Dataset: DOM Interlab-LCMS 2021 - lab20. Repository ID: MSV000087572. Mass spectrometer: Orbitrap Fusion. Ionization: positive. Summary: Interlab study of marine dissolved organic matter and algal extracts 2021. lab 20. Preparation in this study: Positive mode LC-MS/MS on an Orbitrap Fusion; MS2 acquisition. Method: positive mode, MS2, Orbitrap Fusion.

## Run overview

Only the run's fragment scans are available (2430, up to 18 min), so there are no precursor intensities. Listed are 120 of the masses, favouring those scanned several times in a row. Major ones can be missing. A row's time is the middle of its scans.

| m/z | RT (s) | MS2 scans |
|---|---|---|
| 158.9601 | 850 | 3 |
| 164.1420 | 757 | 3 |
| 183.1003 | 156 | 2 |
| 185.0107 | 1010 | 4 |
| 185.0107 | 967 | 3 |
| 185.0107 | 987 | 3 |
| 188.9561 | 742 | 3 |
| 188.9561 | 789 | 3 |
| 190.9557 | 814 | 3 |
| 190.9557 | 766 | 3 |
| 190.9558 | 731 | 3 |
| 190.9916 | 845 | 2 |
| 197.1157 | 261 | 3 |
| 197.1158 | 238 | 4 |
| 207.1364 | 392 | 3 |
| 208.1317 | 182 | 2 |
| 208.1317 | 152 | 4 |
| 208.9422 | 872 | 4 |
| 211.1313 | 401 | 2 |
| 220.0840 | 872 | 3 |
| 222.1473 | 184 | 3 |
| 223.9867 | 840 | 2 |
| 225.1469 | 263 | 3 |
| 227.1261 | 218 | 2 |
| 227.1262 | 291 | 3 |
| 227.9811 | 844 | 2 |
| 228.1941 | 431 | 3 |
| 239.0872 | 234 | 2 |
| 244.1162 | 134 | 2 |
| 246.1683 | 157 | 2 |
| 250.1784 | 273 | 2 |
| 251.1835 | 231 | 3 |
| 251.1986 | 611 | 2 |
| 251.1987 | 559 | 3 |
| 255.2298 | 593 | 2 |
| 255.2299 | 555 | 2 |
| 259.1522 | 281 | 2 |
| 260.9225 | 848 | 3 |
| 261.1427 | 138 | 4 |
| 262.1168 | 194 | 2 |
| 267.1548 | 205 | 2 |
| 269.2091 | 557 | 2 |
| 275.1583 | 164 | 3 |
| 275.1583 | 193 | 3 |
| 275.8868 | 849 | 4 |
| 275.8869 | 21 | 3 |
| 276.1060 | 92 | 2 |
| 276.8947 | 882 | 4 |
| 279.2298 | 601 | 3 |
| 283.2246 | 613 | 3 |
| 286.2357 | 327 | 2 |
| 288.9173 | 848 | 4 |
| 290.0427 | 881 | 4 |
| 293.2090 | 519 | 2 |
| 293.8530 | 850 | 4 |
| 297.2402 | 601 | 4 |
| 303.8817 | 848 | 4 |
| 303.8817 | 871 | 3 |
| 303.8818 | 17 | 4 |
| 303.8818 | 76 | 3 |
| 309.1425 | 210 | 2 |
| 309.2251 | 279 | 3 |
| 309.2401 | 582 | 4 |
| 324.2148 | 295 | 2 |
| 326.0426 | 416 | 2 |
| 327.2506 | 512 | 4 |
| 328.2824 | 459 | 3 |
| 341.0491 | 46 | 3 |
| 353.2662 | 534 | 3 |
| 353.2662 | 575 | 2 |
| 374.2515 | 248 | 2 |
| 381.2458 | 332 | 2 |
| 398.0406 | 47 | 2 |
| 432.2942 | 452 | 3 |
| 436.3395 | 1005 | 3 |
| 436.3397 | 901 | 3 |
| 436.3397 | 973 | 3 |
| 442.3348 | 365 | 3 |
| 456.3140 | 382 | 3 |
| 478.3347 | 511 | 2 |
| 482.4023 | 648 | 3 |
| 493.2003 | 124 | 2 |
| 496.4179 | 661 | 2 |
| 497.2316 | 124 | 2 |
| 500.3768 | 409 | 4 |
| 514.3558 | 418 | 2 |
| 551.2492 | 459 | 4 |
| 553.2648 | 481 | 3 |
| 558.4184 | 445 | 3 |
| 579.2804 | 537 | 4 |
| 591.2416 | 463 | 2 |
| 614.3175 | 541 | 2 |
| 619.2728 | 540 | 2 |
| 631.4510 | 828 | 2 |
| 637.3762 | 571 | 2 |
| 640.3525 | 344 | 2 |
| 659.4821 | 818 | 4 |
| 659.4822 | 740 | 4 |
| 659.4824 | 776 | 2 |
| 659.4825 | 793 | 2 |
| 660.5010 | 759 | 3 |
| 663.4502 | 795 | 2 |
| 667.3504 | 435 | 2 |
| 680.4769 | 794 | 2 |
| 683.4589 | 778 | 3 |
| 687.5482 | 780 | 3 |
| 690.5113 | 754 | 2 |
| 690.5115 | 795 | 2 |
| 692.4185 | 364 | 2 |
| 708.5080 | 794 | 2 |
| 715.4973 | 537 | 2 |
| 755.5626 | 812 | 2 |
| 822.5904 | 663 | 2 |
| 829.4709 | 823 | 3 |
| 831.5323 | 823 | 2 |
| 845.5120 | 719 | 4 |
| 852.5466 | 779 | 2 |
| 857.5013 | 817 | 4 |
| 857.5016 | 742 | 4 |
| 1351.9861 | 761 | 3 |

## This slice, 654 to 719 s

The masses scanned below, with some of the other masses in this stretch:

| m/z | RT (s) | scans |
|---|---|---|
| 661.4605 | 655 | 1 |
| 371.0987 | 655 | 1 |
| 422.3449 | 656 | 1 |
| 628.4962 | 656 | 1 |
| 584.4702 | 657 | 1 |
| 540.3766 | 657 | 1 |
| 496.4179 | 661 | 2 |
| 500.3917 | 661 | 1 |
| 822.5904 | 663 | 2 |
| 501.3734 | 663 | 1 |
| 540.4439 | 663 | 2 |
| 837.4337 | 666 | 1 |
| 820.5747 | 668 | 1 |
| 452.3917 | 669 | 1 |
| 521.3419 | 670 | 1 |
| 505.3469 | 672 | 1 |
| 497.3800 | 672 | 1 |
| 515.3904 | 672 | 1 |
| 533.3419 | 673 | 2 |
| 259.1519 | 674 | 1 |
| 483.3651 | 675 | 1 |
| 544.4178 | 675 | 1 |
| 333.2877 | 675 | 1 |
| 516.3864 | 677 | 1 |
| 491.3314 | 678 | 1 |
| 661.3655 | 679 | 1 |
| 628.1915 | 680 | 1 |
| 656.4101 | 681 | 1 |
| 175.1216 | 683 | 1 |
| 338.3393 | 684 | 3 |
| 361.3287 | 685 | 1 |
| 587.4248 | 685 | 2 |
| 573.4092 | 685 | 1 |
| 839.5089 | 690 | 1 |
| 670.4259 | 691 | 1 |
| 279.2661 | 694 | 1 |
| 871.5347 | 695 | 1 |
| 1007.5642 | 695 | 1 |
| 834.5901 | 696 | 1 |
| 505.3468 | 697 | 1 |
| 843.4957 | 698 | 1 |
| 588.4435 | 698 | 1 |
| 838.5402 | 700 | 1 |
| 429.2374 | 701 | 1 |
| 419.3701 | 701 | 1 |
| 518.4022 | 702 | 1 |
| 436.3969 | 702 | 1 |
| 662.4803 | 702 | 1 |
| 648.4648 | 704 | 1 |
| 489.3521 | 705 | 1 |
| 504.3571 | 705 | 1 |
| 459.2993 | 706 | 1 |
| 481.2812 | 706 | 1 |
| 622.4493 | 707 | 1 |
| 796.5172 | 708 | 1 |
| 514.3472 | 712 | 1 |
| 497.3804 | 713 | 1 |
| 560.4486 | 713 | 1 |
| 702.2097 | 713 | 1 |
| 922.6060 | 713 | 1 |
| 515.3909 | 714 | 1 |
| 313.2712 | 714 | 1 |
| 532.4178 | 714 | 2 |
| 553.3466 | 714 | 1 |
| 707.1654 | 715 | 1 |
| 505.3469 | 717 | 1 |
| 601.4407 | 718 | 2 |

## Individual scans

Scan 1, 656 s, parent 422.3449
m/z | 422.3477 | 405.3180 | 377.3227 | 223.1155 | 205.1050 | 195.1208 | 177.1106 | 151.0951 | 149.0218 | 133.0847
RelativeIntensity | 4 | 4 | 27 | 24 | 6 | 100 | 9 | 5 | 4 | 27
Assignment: Best ion formula, uncertain: C22H48NO6+. Estimated probability 0.62.
Annotated peaks: 151.0951 C6H15O4+ | 195.1208 C8H19O5+ | 205.1050 C9H17O5+ | 223.1155 C9H19O6+ | 377.3227 C21H45O5+ | 422.3477 precursor

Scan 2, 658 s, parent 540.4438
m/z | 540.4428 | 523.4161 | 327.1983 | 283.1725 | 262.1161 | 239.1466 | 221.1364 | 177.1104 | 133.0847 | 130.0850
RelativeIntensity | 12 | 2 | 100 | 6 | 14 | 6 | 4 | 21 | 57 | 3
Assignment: C28H62NO8+; most likely C28H58O8 as [M+NH4]+. No structure assigned. Estimated probability 0.81.
Candidates for C28H58O8 [M+NH4]+, with the chance of each: CCCCCCCCCCCCCCOCCOCCOCCOCCOCCOCCOCCO 0.51 | CCCCCCCCCCCCC(C)OCCOCCOCCOCCOCCOCCOCCO (in silico) 0.03 | other 0.46
Annotated peaks: 239.1466 C10H23O6+ | 283.1725 C12H27O7+ | 327.1983 C14H31O8+ | 540.4428 precursor

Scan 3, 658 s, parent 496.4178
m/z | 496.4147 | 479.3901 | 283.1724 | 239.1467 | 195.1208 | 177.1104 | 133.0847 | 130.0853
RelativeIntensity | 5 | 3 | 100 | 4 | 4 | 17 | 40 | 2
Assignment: C26H58NO7+; most likely C26H54O7 as [M+NH4]+. No structure assigned. Estimated probability 0.95.
Candidates for C26H54O7 [M+NH4]+, with the chance of each: 3,6,9,12,15,18-Hexaoxadotriacontan-1-ol, CCCCCCCCCCCCCCOCCOCCOCCOCCOCCOCCO 0.43 | CCCCCCCCCCCCC(C)OCCOCCOCCOCCOCCOCCO (in silico) 0.07 | other 0.50
Annotated peaks: 195.1208 C8H19O5+ | 239.1467 C10H23O6+ | 283.1724 C12H27O7+ | 496.4147 precursor

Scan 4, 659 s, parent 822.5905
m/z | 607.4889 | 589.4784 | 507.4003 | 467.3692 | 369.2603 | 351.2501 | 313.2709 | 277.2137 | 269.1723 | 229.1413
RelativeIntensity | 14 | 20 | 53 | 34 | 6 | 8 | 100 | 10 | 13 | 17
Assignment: C43H84NO13+; most likely C43H80O13 as [M+NH4]+. No structure assigned. Estimated probability 0.75.
Annotated peaks: 229.1413 C12H21O4+ | 269.1723 C15H25O4+ | 277.2137 C18H29O2+ | 313.2709 C19H37O3+ | 351.2501 C21H35O4+ | 369.2603 C21H37O5+ | 467.3692 C28H51O5+

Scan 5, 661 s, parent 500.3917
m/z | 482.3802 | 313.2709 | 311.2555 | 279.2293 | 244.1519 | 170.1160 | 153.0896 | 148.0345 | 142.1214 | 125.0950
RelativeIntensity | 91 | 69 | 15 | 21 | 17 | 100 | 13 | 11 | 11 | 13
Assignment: C28H54NO6+; most likely C28H53NO6 as [M+H]+. No structure assigned. Estimated probability 0.82.
Annotated peaks: 125.0950 C8H13O+ | 142.1214 C8H16NO+ | 153.0896 C9H13O2+ | 170.1160 C9H16NO2+ | 244.1519 C12H22NO4+ | 279.2293 C18H31O2+ | 311.2555 C19H35O3+ | 313.2709 C19H37O3+ | 482.3802 C28H52NO5+

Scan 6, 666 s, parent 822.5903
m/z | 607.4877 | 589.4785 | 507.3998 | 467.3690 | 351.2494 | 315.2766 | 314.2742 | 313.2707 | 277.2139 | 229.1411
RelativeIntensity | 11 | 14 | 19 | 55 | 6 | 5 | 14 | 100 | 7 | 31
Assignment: C43H84NO13+; most likely C43H80O13 as [M+NH4]+. No structure assigned. Estimated probability 0.74.
Annotated peaks: 229.1411 C12H21O4+ | 277.2139 C18H29O2+ | 313.2707 C19H37O3+ | 351.2494 C21H35O4+ | 467.3690 C28H51O5+

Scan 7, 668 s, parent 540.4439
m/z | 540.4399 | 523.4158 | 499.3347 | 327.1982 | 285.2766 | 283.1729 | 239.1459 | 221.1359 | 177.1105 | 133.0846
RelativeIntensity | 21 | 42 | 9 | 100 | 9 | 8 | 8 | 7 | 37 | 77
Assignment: C28H62NO8+; most likely C28H58O8 as [M+NH4]+. No structure assigned. Estimated probability 0.84.
Candidates for C28H58O8 [M+NH4]+, with the chance of each: CCCCCCCCCCCCCCOCCOCCOCCOCCOCCOCCOCCO 0.26 | CCCCCCCCCCCCC(C)OCCOCCOCCOCCOCCOCCOCCO (in silico) 0.06 | other 0.68
Annotated peaks: 239.1459 C10H23O6+ | 283.1729 C12H27O7+ | 285.2766 C18H37O2+ | 327.1982 C14H31O8+ | 523.4158 C28H59O8+ | 540.4399 precursor

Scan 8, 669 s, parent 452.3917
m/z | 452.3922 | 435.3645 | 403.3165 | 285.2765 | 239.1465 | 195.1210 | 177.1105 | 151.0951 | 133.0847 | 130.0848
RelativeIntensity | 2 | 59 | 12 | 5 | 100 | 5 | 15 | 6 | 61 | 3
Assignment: Tentatively CCCCCCCCCCCCCCOCCOCCOCCOCCOCCO or a related isomer (C24H50O6, [M+NH4]+). Estimated probability 0.51. Likely class: Organooxygen compounds.
Candidates for C24H50O6 [M+NH4]+, with the chance of each: CCCCCCCCCCCCCCOCCOCCOCCOCCOCCO 0.43 | CCCCCCCCCCCCC(C)OCCOCCOCCOCCOCCO (in silico) 0.05 | other 0.52
Annotated peaks: 151.0951 C6H15O4+ | 195.1210 C8H19O5+ | 239.1465 C10H23O6+ | 435.3645 C24H51O6+ | 452.3922 precursor

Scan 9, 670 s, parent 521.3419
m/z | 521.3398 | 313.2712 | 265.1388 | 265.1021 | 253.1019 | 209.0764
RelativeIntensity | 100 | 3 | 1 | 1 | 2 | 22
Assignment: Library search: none. Candidate ion formulas, none certain: C28H50NaO7+, score 0.19.

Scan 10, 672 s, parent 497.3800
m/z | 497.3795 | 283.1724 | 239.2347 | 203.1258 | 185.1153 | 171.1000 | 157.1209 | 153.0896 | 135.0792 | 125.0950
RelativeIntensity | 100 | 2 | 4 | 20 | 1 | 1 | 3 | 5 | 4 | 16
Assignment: The ion is C29H53O6+. This ion alone may not settle the call. Estimated probability 0.95.
Annotated peaks: 125.0950 C8H13O+ | 135.0792 C9H11O+ | 153.0896 C9H13O2+ | 157.1209 C9H17O2+ | 171.1000 C9H15O3+ | 185.1153 C10H17O3+ | 203.1258 C10H19O4+ | 239.2347 C16H31O+ | 497.3795 precursor

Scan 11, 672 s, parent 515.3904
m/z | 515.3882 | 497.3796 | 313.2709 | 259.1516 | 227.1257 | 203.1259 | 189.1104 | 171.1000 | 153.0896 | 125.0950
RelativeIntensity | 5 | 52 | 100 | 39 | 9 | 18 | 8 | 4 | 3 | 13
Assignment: C29H55O7+; most likely C29H54O7 as [M+H]+. No structure assigned. Estimated probability 0.99. Likely class: Glycerolipids.
Candidates for C29H54O7 [M+H]+, with the chance of each: CCCCCCCCCCCCCCCC(=O)OCC(CO)OC(=O)CCCCCCCC(=O)OC (in silico) 0.09 | CCCCCCCCCCCCCCCC(=O)OC(CO)COC(=O)CCCCCCCC(=O)OC (in silico) 0.07 | other 0.84
Annotated peaks: 125.0950 C8H13O+ | 189.1104 C9H17O4+ | 203.1259 C10H19O4+ | 227.1257 C12H19O4+ | 259.1516 C13H23O5+ | 313.2709 C19H37O3+ | 497.3796 C29H53O6+ | 515.3882 precursor

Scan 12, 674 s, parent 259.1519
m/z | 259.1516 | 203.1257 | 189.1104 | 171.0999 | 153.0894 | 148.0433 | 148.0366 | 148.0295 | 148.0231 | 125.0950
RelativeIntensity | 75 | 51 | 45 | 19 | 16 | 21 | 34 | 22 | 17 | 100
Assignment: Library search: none. Candidate ion formulas, none certain: C13H23O5+, score 0.45. By mass alone: 171.0999 C9H15O3+, 125.0950 C8H13O+.

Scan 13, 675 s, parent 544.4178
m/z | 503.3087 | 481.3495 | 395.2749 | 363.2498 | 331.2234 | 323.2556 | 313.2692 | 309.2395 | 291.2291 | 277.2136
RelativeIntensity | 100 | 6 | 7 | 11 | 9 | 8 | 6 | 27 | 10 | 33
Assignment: Best ion formula, uncertain: C30H58NO7+. This scan alone may not settle the call.

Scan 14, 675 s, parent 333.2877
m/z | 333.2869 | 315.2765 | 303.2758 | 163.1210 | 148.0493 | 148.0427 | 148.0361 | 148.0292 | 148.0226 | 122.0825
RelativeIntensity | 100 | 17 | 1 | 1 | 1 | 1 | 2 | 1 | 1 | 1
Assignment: Best ion formula, uncertain: C21H37N2O+. Estimated probability 0.55.
Annotated peaks: 163.1210 C10H15N2+ | 303.2758 C20H35N2+ | 315.2765 C21H35N2+ | 333.2869 precursor

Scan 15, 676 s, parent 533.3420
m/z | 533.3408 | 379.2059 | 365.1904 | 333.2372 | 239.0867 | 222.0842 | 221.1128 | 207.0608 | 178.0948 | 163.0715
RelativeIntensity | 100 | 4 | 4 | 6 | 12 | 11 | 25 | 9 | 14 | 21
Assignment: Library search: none. Candidate ion formulas, none certain: C29H50NaO7+, score 0.09.

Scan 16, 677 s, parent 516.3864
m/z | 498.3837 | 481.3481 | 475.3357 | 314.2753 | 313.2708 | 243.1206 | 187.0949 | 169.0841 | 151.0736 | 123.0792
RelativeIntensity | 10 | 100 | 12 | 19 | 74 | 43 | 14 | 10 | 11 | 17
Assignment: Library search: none. Candidate ion formulas, none certain: C28H54NO7+, score 0.61. Assuming C28H54NO7+: assigned ions: 481.3481 C28H49O6+, 313.2708 C19H37O3+, 243.1206 C12H19O5+, 187.0949 C9H15O4+, 169.0841 C9H13O3+, 151.0736 C9H11O2+, 123.0792 C8H11O+. Mass differences fit H2O + NH3 to 481.3481.

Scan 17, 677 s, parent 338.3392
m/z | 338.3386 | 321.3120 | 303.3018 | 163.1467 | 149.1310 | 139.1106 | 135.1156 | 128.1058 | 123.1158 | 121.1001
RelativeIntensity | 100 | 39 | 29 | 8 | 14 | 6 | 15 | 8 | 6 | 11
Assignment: C22H43NO, [M+H]+: FA 22:1 amide or an isomer (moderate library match). Class: fatty acid amide.
Annotated peaks: 121.1001 C9H13+ | 123.1158 C9H15+ | 128.1058 C7H14NO+ | 135.1156 C10H15+ | 139.1106 C9H15O+ | 149.1310 C11H17+ | 163.1467 C12H19+ | 303.3018 C22H39+ | 321.3120 C22H41O+ | 338.3386 precursor

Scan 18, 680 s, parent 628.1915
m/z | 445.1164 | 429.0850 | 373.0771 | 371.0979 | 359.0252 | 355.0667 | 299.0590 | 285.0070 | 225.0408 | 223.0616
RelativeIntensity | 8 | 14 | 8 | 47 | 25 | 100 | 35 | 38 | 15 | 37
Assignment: Reads as siloxane background ion. Estimated probability 0.95.

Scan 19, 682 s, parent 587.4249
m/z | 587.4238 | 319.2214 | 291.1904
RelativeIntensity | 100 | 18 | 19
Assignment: Best ion formula, uncertain: C34H60NaO6+. This scan alone may not settle the call. Estimated probability 0.67.
Annotated peaks: 291.1904 C16H28NaO3+ | 319.2214 C18H32NaO3+ | 587.4238 precursor

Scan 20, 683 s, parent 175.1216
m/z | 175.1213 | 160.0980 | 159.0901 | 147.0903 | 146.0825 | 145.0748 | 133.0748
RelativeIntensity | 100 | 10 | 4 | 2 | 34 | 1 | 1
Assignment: C11H15N2+; most likely C11H14N2 as [M+H]+. No structure assigned. Estimated probability 0.91.
Candidates, with the chance of each: 6-methyl-2-propyl-1H-benzimidazole, CCCc1nc2ccc(C)cc2[nH]1 as [M+H]+ 0.19 | 1-ethyl-2,3-dimethylbenzimidazol-3-ium, CCn1c(C)[n+](C)c2ccccc21 as [M]+ 0.03 | other 0.78
Annotated peaks: 146.0825 C9H10N2+• | 147.0903 C9H11N2+ | 159.0901 C10H11N2+ | 160.0980 C10H12N2+• | 175.1213 precursor

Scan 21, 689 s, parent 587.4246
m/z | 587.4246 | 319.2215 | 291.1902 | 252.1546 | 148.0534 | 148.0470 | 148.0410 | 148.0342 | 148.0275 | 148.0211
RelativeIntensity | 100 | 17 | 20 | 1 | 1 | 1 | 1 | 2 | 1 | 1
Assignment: Best ion formula, uncertain: C34H60NaO6+. Estimated probability 0.71.
Annotated peaks: 291.1902 C16H28NaO3+ | 319.2215 C18H32NaO3+ | 587.4246 precursor

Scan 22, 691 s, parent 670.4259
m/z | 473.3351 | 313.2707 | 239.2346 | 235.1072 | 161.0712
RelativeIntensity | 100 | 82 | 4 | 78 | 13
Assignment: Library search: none. Candidate ion formulas, none certain: C32H65NO11P+, score 0.20.

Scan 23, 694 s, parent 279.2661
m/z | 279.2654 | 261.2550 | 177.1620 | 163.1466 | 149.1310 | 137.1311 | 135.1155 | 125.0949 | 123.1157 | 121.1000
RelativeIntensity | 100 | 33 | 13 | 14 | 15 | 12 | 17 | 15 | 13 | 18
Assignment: The ion is C19H35O+. Estimated probability 1.00.
Annotated peaks: 121.1000 C9H13+ | 123.1157 C9H15+ | 125.0949 C8H13O+ | 135.1155 C10H15+ | 137.1311 C10H17+ | 149.1310 C11H17+ | 163.1466 C12H19+ | 177.1620 C13H21+ | 261.2550 C19H33+ | 279.2654 precursor

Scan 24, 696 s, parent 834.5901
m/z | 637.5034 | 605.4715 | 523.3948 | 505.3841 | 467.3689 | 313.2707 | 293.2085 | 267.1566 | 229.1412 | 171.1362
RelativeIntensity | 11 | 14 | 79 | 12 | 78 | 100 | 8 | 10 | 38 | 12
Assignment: C44H84NO13+; most likely C44H80O13 as [M+NH4]+. No structure assigned. Estimated probability 0.81.
Annotated peaks: 171.1362 C10H19O2+ | 229.1412 C12H21O4+ | 267.1566 C15H23O4+ | 293.2085 C18H29O3+ | 313.2707 C19H37O3+ | 467.3689 C28H51O5+ | 523.3948 C31H55O6+

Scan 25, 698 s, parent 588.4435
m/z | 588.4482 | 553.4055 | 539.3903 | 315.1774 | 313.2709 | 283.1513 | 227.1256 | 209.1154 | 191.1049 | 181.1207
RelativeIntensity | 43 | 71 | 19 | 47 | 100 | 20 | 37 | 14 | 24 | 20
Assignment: Tentatively CCCCCCCCCCCC(=O)OCC(COC(=O)CCCCCCCCCCC)OC(=O)CCC(=O)OC or a related isomer (C32H58O8, [M+NH4]+). Estimated probability 0.52.
Annotated peaks: 181.1207 C11H17O2+ | 191.1049 C12H15O2+ | 209.1154 C12H17O3+ | 227.1256 C12H19O4+ | 283.1513 C15H23O5+ | 313.2709 C19H37O3+ | 315.1774 C16H27O6+ | 539.3903 C31H55O7+ | 553.4055 C32H57O7+ | 588.4482 precursor

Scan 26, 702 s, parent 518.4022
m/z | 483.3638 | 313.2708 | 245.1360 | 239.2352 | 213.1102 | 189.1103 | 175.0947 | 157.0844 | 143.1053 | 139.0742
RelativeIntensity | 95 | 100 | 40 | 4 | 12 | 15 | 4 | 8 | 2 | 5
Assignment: Best ion formula, uncertain: C28H56NO7+.
Annotated peaks: 139.0742 C8H11O2+ | 157.0844 C8H13O3+ | 175.0947 C8H15O4+ | 189.1103 C9H17O4+ | 213.1102 C11H17O4+ | 245.1360 C12H21O5+ | 313.2708 C19H37O3+ | 483.3638 C28H51O6+

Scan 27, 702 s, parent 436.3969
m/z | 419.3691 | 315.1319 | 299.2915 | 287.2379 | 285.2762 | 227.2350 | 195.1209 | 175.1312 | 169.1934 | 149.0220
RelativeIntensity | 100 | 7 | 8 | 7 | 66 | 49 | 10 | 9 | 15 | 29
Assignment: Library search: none. No formula scored well. Mass differences fit NH3 to 419.3691. By mass alone: 169.1934 C12H25+.

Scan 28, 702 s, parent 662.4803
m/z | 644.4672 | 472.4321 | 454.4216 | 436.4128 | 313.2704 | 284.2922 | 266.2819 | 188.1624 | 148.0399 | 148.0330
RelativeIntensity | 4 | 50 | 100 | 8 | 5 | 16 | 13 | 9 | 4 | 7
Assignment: Best ion formula, uncertain: C35H68NO10+. Estimated probability 0.64.
Annotated peaks: 188.1624 C10H22NO2+ | 266.2819 C18H36N+ | 284.2922 C18H38NO+ | 313.2704 C19H37O3+ | 454.4216 C28H56NO3+ | 472.4321 C28H58NO4+

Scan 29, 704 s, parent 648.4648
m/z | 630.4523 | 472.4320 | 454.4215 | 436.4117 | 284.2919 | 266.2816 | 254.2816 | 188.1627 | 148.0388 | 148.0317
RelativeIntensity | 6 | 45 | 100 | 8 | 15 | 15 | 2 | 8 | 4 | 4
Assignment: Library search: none. No formula scored well. Mass differences fit C6H8O6 to 472.4320.

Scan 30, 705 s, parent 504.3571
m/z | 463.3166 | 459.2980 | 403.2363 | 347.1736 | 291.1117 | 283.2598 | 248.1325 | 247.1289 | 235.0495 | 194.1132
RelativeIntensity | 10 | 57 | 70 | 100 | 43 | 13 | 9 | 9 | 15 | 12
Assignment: [M+NH4]+ of C30H47O3P; best candidate, uncertain: bis(2,4-ditert-butylphenyl) ethyl phosphite, CCOP(Oc1ccc(C(C)(C)C)cc1C(C)(C)C)Oc1ccc(C(C)(C)C)cc1C(C)(C)C. Estimated probability 0.59.
Candidates for C30H47O3P [M+NH4]+, with the chance of each: bis(2,4-ditert-butylphenyl) ethyl phosphite, CCOP(Oc1ccc(C(C)(C)C)cc1C(C)(C)C)Oc1ccc(C(C)(C)C)cc1C(C)(C)C 0.59 | other 0.41
Annotated peaks: 235.0495 C12H12O3P+ | 291.1117 C16H20O3P+ | 347.1736 C20H28O3P+ | 403.2363 C24H36O3P+ | 459.2980 C28H44O3P+ | 463.3166 C27H46NO3P+•

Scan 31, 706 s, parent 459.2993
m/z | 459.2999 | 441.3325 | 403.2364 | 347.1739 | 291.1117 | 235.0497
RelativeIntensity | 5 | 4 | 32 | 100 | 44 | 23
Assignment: C28H44O3P+; most likely C28H43O3P as [M+H]+. No structure assigned. Estimated probability 0.88. Likely class: Benzene and substituted derivatives.
Candidates for C28H43O3P [M+H]+, with the chance of each: bis(2,4-ditert-butylphenyl) hydrogen phosphite, CC(C)(C)c1ccc(OP(O)Oc2ccc(C(C)(C)C)cc2C(C)(C)C)c(C(C)(C)C)c1 0.49 | bis(3,5-ditert-butylphenyl) hydrogen phosphite, CC(C)(C)c1cc(OP(O)Oc2cc(C(C)(C)C)cc(C(C)(C)C)c2)cc(C(C)(C)C)c1 0.03 | bis(3,4-ditert-butylphenyl) hydrogen phosphite, CC(C)(C)c1ccc(OP(O)Oc2ccc(C(C)(C)C)c(C(C)(C)C)c2)cc1C(C)(C)C 0.03 | other 0.45
Annotated peaks: 235.0497 C12H12O3P+ | 291.1117 C16H20O3P+ | 347.1739 C20H28O3P+ | 403.2364 C24H36O3P+ | 459.2999 precursor

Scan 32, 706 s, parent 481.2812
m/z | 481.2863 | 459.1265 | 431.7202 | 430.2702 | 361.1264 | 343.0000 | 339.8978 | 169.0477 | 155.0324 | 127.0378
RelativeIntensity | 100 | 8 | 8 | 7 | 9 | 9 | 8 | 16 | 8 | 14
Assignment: Elutes with scan 31, and together they fit one molecule, C28H43O3P, as [M+H]+ there and [M+Na]+ here. Going by this scan only: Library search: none. No formula scored well. By mass alone: 169.0477 C8H9O4+, 155.0324 C7H7O4+, 127.0378 C6H7O3+.

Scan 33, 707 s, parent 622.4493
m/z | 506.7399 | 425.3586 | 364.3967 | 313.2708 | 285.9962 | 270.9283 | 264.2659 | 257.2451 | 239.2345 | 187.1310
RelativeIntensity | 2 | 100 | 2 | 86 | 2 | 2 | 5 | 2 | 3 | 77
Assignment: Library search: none. Candidate ion formulas, none certain: C32H64NO10+, score 0.21.

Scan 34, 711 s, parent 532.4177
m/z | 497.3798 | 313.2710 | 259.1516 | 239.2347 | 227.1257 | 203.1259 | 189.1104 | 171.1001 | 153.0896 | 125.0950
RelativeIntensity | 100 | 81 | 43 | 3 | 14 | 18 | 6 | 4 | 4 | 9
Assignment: C29H58NO7+; most likely C29H54O7 as [M+NH4]+. No structure assigned. Estimated probability 0.97. Likely class: Glycerolipids.
Candidates for C29H54O7 [M+NH4]+, with the chance of each: CCCCCCCCCCCCCCCC(=O)OCC(CO)OC(=O)CCCCCCCC(=O)OC (in silico) 0.05 | CCCCCCCCCCCCCCCC(=O)OC(CO)COC(=O)CCCCCCCC(=O)OC (in silico) 0.05 | other 0.90
Annotated peaks: 125.0950 C8H13O+ | 189.1104 C9H17O4+ | 203.1259 C10H19O4+ | 227.1257 C12H19O4+ | 259.1516 C13H23O5+ | 313.2710 C19H37O3+ | 497.3798 C29H53O6+

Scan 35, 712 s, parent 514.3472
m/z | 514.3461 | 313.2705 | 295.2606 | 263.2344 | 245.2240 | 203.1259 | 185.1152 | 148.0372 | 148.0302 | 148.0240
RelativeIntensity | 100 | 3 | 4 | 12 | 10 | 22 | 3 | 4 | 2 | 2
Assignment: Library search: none. Candidate ion formulas, none certain: C24H53NO8P+, score 0.10.

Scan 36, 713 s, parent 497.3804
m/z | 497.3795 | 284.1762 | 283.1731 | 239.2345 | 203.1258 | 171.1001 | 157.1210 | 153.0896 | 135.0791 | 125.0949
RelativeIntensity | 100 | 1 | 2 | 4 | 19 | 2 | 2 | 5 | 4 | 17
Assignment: Appears at about the same time as scan 34, and the two masses fit one molecule, C29H54O7, as [M+NH4]+ there and [M+H-H2O]+ here. That would make the ion C29H53O6+.
Annotated peaks: 125.0949 C8H13O+ | 135.0791 C9H11O+ | 153.0896 C9H13O2+ | 157.1210 C9H17O2+ | 171.1001 C9H15O3+ | 203.1258 C10H19O4+ | 239.2345 C16H31O+ | 497.3795 precursor

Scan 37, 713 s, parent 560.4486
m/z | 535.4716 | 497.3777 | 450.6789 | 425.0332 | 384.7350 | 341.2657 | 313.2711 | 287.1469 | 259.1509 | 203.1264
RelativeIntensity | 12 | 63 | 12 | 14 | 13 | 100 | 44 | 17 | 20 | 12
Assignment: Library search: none. Candidate ion formulas, none certain: C31H62NO7+, score 0.69. Assuming C31H62NO7+: peaks explained: 497.3777 C29H53O6+, 341.2657 C20H37O4+, 313.2711 C19H37O3+, 287.1469 C14H23O6+, 259.1509 C13H23O5+, 203.1264 C10H19O4+.

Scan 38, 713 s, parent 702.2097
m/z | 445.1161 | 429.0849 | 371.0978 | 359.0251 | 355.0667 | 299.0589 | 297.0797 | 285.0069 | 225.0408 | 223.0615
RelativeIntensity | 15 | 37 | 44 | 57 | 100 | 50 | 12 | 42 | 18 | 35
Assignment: Reads as siloxane background ion. Estimated probability 0.95.

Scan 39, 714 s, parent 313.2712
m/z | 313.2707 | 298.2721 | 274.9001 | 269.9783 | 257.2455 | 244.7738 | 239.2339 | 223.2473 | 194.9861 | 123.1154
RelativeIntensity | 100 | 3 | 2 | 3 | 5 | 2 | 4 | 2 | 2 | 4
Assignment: Best ion formula, uncertain: C19H37O3+.

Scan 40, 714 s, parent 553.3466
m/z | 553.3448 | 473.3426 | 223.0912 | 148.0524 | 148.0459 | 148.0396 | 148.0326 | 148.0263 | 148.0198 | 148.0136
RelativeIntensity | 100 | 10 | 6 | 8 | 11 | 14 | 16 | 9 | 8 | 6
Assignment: Comes out with scan 34, and the two masses fit one molecule, C29H54O7, as [M+NH4]+ there and [M+K]+ here. That would make the ion C29H54KO7+.

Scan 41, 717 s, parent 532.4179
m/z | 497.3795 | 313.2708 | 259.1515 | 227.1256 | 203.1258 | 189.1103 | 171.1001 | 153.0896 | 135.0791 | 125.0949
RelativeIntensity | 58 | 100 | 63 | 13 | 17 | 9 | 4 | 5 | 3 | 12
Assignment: C29H58NO7+; most likely C29H54O7 as [M+NH4]+. No structure assigned. Estimated probability 0.97. Likely class: Glycerolipids.
Candidates for C29H54O7 [M+NH4]+, with the chance of each: CCCCCCCCCCCCCCCC(=O)OCC(CO)OC(=O)CCCCCCCC(=O)OC (in silico) 0.05 | CCCCCCCCCCCCCCCC(=O)OC(CO)COC(=O)CCCCCCCC(=O)OC (in silico) 0.05 | other 0.90
Annotated peaks: 125.0949 C8H13O+ | 153.0896 C9H13O2+ | 171.1001 C9H15O3+ | 189.1103 C9H17O4+ | 203.1258 C10H19O4+ | 227.1256 C12H19O4+ | 259.1515 C13H23O5+ | 313.2708 C19H37O3+ | 497.3795 C29H53O6+

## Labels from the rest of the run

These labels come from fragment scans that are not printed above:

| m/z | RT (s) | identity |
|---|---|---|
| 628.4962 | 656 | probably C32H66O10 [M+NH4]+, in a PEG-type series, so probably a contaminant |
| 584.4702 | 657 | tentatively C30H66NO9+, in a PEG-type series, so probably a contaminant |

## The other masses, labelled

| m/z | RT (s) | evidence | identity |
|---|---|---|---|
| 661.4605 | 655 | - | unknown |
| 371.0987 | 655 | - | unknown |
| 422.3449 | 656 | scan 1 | tentatively C22H48NO6+ |
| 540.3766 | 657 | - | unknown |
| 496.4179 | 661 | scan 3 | probably C26H54O7 [M+NH4]+, in a PEG-type series, so probably a contaminant |
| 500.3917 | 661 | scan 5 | probably C28H53NO6 [M+H]+ |
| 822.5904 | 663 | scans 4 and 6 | probably C43H80O13 [M+NH4]+ |
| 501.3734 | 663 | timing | probably [M+Na]+ of the molecule that gives 496.4179 (C26H54O7), in a PEG-type series, so probably a contaminant |
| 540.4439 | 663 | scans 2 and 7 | probably C28H58O8 [M+NH4]+, in a PEG-type series, so probably a contaminant |
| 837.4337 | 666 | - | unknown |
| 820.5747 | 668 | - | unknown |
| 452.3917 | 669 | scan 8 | tentatively CCCCCCCCCCCCCCOCCOCCOCCOCCOCCO or an isomer, C24H50O6 [M+NH4]+, usually a lab contaminant |
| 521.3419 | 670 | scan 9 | unknown |
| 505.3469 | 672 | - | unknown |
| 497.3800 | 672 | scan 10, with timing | probably [M+H-H2O]+ of the molecule that gives 515.3904 (C29H54O7) |
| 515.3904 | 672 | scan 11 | probably C29H54O7 [M+H]+ |
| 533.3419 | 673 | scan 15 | unknown |
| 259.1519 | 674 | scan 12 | unknown |
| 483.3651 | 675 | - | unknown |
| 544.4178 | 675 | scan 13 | tentatively C30H58NO7+ |
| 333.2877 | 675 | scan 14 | tentatively C21H37N2O+ |
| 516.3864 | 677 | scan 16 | unknown |
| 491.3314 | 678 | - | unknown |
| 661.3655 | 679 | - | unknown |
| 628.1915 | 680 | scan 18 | probably a siloxane background ion |
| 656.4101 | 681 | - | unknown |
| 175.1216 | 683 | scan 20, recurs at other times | probably C11H14N2 [M+H]+ (perhaps background, or a peak's tail) |
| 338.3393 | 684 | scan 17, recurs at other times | tentatively FA 22:1 amide or an isomer, C22H43NO [M+H]+, usually a lab contaminant (perhaps background, or a peak's tail) |
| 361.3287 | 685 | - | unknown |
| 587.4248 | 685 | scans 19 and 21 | tentatively C34H60NaO6+ |
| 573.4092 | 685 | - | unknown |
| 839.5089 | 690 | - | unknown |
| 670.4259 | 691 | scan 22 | unknown |
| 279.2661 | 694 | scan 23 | C19H35O+ |
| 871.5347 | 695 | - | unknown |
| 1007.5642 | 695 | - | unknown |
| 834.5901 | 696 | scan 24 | probably C44H80O13 [M+NH4]+ |
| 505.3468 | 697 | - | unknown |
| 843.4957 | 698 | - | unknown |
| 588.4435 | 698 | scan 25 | tentatively CCCCCCCCCCCC(=O)OCC(COC(=O)CCCCCCCCCCC)OC(=O)CCC(=O)OC or an isomer, C32H58O8 [M+NH4]+ |
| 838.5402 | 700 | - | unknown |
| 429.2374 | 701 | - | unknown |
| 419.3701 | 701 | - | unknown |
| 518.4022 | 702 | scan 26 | tentatively C28H56NO7+ |
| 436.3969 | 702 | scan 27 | unknown |
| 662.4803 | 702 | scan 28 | tentatively C35H68NO10+ |
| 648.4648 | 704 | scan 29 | unknown |
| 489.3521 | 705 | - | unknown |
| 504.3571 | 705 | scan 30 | tentatively bis(2,4-ditert-butylphenyl) ethyl phosphite, C30H47O3P [M+NH4]+, usually a lab contaminant |
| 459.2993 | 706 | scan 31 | probably C28H43O3P [M+H]+ |
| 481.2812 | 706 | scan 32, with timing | probably [M+Na]+ of the molecule that gives 459.2993 (C28H43O3P) |
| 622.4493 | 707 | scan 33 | unknown |
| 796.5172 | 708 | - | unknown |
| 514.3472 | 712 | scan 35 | unknown |
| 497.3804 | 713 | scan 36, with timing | probably [M+H-H2O]+ of the molecule that gives 532.4178 (C29H54O7) |
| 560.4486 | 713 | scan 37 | unknown |
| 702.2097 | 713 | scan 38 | probably a siloxane background ion |
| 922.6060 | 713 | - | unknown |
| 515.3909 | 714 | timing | probably [M+H]+ of the molecule that gives 532.4178 (C29H54O7) |
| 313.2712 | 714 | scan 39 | tentatively C19H37O3+ |
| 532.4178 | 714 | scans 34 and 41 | probably C29H54O7 [M+NH4]+ |
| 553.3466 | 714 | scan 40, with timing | probably [M+K]+ of the molecule that gives 532.4178 (C29H54O7) |
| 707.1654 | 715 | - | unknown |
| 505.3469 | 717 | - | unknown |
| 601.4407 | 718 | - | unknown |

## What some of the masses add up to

- At 661 s, 2 masses probably come from one molecule, C26H54O7, in a PEG-type series, so probably a contaminant: 496.4179 [M+NH4]+ and 501.3734 [M+Na]+.
- At 672 s, 2 masses probably come from one molecule, C29H54O7: 515.3904 [M+H]+ and 497.3800 [M+H-H2O]+.
- At 706 s, 2 masses probably come from one molecule, C28H43O3P: 459.2993 [M+H]+ and 481.2812 [M+Na]+.
- At 714 s, 4 masses probably come from one molecule, C29H54O7: 532.4178 [M+NH4]+, 515.3909 [M+H]+, 553.3466 [M+K]+ and 497.3804 [M+H-H2O]+.